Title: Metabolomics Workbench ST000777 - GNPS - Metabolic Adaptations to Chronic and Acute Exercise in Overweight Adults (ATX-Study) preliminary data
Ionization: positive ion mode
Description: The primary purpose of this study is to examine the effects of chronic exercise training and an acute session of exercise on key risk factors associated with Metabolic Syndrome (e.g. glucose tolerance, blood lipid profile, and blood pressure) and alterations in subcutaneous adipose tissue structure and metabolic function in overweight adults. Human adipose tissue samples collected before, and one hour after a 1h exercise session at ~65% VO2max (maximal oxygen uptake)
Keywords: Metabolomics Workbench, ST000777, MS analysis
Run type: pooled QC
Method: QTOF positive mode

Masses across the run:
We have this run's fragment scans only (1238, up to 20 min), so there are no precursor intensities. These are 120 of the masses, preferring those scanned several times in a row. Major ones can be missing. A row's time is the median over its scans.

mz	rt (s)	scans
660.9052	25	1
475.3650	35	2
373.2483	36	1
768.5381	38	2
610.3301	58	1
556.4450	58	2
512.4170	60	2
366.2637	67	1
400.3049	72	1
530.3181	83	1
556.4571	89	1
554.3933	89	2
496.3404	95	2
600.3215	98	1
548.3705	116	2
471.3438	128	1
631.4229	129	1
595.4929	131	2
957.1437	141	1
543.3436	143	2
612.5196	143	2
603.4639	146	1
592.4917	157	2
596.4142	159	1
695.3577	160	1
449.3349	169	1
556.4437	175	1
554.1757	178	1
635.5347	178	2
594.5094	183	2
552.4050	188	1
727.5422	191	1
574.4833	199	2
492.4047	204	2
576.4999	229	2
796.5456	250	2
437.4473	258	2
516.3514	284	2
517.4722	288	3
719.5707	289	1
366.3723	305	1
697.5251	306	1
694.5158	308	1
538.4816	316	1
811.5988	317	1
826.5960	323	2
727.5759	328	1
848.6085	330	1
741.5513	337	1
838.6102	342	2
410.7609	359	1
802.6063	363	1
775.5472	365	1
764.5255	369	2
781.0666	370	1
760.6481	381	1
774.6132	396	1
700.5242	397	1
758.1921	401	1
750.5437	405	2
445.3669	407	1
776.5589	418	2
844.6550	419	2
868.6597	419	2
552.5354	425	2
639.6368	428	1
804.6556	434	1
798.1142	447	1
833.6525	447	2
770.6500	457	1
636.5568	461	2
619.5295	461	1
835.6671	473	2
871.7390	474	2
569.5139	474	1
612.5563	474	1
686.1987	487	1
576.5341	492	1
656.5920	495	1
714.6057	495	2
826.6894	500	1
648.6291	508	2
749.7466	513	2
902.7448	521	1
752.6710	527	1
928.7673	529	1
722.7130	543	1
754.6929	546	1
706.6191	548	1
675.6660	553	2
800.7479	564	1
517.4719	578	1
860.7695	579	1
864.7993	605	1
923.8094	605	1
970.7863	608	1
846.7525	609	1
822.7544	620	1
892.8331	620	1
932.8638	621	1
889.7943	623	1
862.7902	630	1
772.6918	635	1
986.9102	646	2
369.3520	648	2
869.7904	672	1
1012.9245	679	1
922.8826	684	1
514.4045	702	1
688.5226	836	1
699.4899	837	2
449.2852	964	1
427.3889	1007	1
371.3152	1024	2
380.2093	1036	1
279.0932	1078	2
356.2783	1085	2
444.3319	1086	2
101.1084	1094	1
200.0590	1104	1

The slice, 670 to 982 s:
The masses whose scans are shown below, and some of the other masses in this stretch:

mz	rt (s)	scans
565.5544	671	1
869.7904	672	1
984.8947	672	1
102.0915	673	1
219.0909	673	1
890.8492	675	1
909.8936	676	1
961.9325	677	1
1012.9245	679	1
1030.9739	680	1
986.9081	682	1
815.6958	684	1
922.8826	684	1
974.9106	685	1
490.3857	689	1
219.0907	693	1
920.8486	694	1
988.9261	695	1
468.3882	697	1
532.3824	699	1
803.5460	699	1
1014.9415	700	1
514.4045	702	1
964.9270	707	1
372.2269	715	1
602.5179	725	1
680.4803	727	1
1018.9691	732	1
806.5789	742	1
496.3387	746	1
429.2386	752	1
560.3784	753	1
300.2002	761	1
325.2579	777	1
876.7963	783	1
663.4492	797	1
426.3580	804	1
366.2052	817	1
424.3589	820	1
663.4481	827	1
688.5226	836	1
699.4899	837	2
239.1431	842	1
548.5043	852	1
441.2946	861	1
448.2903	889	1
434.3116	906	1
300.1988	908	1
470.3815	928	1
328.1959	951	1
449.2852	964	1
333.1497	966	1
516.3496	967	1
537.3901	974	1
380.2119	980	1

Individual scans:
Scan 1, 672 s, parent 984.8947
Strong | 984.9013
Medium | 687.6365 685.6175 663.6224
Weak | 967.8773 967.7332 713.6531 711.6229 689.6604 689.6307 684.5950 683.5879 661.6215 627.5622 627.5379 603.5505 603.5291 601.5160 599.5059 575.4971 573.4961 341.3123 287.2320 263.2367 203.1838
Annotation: Fragments: 687.6365 C45H83O4+, 685.6175 C45H81O4+. Ion formula C63H118NO6+; adduct and structure open. Estimated probability 1.00.

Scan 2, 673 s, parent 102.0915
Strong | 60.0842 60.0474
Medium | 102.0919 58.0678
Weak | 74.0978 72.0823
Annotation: Best ion formula, uncertain: C5H12NO+.

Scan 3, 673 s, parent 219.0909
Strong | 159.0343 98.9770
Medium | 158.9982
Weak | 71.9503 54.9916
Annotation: Likely metal adduct ion. Estimated probability 0.71.

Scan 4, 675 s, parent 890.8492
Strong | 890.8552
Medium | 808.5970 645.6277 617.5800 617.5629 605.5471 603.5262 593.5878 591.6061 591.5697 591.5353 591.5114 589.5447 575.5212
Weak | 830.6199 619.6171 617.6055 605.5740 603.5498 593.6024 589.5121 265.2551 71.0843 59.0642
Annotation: Assigned product ions: 593.5878 C39H77O3+, 591.5697 C39H75O3+, 591.5353 C38H71O4+. Ion formula C57H112NO5+; adduct and structure open. Estimated probability 0.99.

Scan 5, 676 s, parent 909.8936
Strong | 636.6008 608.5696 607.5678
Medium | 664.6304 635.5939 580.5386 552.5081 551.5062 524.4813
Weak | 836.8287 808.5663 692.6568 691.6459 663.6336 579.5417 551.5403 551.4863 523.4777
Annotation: Best ion formula, uncertain: C57H117N2O5+. This ion alone may not settle the call.

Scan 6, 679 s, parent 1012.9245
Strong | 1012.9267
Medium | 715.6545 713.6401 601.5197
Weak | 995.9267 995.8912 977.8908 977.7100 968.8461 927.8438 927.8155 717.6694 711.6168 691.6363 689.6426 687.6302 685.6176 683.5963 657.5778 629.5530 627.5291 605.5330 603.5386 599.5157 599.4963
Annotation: Fragments: 685.6176 C45H81O4+, 629.5530 C41H73O4+, 603.5386 C39H71O4+, 601.5197 C39H69O4+. Ion formula C65H122NO6+; adduct and structure open. Estimated probability 1.00.

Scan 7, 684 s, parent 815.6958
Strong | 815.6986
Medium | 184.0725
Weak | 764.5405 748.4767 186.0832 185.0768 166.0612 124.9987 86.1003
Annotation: [M+H]+ of SM 42:1;O2, C47H95N2O6P (rule-based lipid annotation). Sum composition; the individual chains are not resolved.

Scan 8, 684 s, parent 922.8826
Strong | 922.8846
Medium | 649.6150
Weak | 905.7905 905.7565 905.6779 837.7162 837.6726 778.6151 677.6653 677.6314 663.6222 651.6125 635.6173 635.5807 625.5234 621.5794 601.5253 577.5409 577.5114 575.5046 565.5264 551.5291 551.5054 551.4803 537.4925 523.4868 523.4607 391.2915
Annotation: Peaks explained: 649.6150 C42H81O4+, 551.5054 C35H67O4+. [M+NH4]+ of TG 55:0, C58H112O6 (rule-based lipid annotation). Sum composition; the individual chains are not resolved.

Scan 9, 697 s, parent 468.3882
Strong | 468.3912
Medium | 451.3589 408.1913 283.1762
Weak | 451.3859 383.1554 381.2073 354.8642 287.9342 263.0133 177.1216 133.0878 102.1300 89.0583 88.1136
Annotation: Best ion formula, uncertain: C24H54NO7+. This spectrum alone may not be enough to confirm it.

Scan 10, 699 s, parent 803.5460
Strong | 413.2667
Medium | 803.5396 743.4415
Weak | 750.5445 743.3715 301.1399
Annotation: Best ion formula, uncertain: C48H76NaO8+. Estimated probability 0.64.

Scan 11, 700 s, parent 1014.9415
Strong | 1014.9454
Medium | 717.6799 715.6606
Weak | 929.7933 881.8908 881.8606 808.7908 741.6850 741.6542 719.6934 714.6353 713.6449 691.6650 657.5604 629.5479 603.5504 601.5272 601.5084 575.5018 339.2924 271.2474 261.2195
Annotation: Peaks explained: 717.6799 C47H89O4+, 715.6606 C47H87O4+, 713.6449 C47H85O4+, 691.6650 C45H87O4+. Best ion formula, uncertain: C65H124NO6+. Estimated probability 0.59.

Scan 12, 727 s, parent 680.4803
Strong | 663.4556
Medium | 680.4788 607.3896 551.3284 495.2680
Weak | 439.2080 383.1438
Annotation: Losses from the precursor: NH3 to 663.4556. Fragments: 663.4556 C42H64O4P+, 607.3896 C38H56O4P+. Likely Tris(2,4-di-tert-butylphenyl)phosphate, CC(C)(C)c1ccc(OP(=O)(Oc2ccc(C(C)(C)C)cc2C(C)(C)C)Oc2ccc(C(C)(C)C)cc2C(C)(C)C)c(C(C)(C)C)c1 or a close isomer (C42H63O4P, [M+NH4]+). Estimated probability 0.78.
Structure candidates for C42H63O4P [M+NH4]+, most likely first: Tris(2,4-di-tert-butylphenyl)phosphate, CC(C)(C)c1ccc(OP(=O)(Oc2ccc(C(C)(C)C)cc2C(C)(C)C)Oc2ccc(C(C)(C)C)cc2C(C)(C)C)c(C(C)(C)C)c1 0.36; tris(3,5-ditert-butylphenyl) phosphate, CC(C)(C)c1cc(OP(=O)(Oc2cc(C(C)(C)C)cc(C(C)(C)C)c2)Oc2cc(C(C)(C)C)cc(C(C)(C)C)c2)cc(C(C)(C)C)c1 0.04; other 0.60

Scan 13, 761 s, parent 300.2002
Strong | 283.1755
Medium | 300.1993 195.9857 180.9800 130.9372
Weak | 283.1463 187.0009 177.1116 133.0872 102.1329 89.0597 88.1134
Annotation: Losses from the precursor: NH3 to 283.1755. Assigned ions: 283.1755 C12H27O7+, 133.0872 C6H13O3+. Likely Hexaethylene glycol, OCCOCCOCCOCCOCCOCCO or a close isomer (C12H26O7, [M+NH4]+). Estimated probability 0.78.
Structure candidates for C12H26O7 [M+NH4]+, most likely first: Hexaethylene glycol, OCCOCCOCCOCCOCCOCCO 0.45; other 0.55

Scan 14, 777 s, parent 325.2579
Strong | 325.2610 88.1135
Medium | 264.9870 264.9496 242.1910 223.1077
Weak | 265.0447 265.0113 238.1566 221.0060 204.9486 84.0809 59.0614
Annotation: By mass alone: 88.1135 C5H14N+, 84.0809 C5H10N+, 59.0614 C2H7N2+.

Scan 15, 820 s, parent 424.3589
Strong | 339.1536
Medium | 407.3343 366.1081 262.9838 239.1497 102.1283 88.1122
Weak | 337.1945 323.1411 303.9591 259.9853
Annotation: Losses from the precursor: NH3 to 407.3343. By mass alone: 102.1283 C6H16N+, 88.1122 C5H14N+.

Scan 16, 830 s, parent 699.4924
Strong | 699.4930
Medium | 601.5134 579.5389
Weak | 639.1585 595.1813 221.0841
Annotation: Best ion formula, uncertain: C37H73NaO8P+. This spectrum alone may not be enough to confirm it.

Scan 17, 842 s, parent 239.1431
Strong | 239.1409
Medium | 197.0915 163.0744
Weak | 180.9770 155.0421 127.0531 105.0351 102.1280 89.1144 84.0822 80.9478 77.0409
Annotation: By mass alone: 102.1280 C6H16N+.

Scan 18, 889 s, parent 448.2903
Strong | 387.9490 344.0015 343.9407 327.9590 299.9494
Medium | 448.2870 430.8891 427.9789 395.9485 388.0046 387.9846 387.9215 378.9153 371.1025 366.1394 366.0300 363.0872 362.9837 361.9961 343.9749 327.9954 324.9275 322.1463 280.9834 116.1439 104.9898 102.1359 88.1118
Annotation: By mass alone: 116.1439 C7H18N+, 88.1118 C5H14N+.

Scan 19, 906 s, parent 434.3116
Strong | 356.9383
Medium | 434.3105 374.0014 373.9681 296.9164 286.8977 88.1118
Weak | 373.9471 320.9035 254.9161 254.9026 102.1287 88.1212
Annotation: By mass alone: 102.1287 C6H16N+, 88.1118 C5H14N+.

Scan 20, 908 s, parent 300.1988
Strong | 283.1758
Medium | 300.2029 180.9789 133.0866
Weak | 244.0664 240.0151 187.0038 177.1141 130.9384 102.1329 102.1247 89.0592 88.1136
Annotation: By mass alone: 89.0592 C4H9O2+, 88.1136 C5H14N+. Tentative formulas, best first: C16H30NO2S+ 0.22.

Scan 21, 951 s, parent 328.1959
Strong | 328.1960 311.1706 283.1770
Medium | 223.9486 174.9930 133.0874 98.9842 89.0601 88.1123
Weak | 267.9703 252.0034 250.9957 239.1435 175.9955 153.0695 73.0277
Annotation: Losses from the precursor: NH3 to 311.1706, CH3NO to 283.1770. Assigned ions: 311.1706 C13H27O8+, 283.1770 C12H27O7+, 133.0874 C6H13O3+. Tentatively O=COCCOCCOCCOCCOCCOCCO or a related isomer (C13H26O8, [M+NH4]+). Estimated probability 0.52.
Structure candidates for C13H26O8 [M+NH4]+, most likely first: O=COCCOCCOCCOCCOCCOCCO 0.40; other 0.60

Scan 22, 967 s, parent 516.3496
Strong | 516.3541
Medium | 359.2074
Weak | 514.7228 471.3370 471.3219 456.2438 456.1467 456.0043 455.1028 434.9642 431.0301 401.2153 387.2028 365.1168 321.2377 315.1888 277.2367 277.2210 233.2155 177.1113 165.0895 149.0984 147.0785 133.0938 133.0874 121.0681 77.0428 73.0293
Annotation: By mass alone: 133.0874 C6H13O3+, 73.0293 C3H5O2+. Commonly read as 133.0874 (polyethylene glycol unit), though other structures fit.

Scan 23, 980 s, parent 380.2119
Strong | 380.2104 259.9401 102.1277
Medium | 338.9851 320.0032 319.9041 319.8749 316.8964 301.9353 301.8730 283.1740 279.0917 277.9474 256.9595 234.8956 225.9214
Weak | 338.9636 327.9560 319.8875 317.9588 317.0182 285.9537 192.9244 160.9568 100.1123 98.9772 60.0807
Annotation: By mass alone: 102.1277 C6H16N+, 100.1123 C6H14N+, 60.0807 C3H10N+.

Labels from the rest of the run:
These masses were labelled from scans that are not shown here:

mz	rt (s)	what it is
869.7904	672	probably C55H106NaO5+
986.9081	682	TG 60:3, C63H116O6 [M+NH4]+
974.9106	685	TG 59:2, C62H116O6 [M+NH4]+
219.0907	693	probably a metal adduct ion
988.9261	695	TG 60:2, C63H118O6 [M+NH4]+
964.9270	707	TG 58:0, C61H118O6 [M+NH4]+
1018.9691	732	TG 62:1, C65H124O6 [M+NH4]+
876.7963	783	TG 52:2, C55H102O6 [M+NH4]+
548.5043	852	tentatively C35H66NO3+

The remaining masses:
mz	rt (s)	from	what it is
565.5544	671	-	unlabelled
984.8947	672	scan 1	C63H118NO6+
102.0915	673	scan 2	tentatively C5H12NO+
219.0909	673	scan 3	probably a metal adduct ion
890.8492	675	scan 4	C57H112NO5+
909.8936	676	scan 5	tentatively C57H117N2O5+
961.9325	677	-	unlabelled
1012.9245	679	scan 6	C65H122NO6+
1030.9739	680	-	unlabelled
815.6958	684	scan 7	SM 42:1;O2, C47H95N2O6P [M+H]+
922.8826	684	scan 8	TG 55:0, C58H112O6 [M+NH4]+
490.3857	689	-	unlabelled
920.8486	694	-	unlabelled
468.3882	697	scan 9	tentatively C24H54NO7+
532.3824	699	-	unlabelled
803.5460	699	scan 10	tentatively C48H76NaO8+
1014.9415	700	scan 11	tentatively C65H124NO6+
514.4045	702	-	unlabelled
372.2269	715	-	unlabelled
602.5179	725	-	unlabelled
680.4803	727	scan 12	likely Tris(2,4-di-tert-butylphenyl)phosphate or an isomer, C42H63O4P [M+NH4]+, usually a lab contaminant
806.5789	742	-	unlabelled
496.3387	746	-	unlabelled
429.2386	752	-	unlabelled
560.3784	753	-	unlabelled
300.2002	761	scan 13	likely Hexaethylene glycol or an isomer, C12H26O7 [M+NH4]+, usually a lab contaminant
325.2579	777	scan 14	unlabelled
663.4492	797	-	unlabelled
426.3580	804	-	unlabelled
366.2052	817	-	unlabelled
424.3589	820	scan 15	unlabelled
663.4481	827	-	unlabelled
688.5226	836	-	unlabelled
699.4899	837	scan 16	tentatively C37H73NaO8P+
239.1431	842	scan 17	unlabelled
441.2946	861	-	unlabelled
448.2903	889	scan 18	unlabelled
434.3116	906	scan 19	unlabelled
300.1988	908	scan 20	unlabelled
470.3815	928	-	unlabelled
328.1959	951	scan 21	tentatively O=COCCOCCOCCOCCOCCOCCO or an isomer, C13H26O8 [M+NH4]+, usually a lab contaminant
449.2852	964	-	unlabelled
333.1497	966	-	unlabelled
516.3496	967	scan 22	unlabelled
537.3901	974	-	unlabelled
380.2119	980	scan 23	unlabelled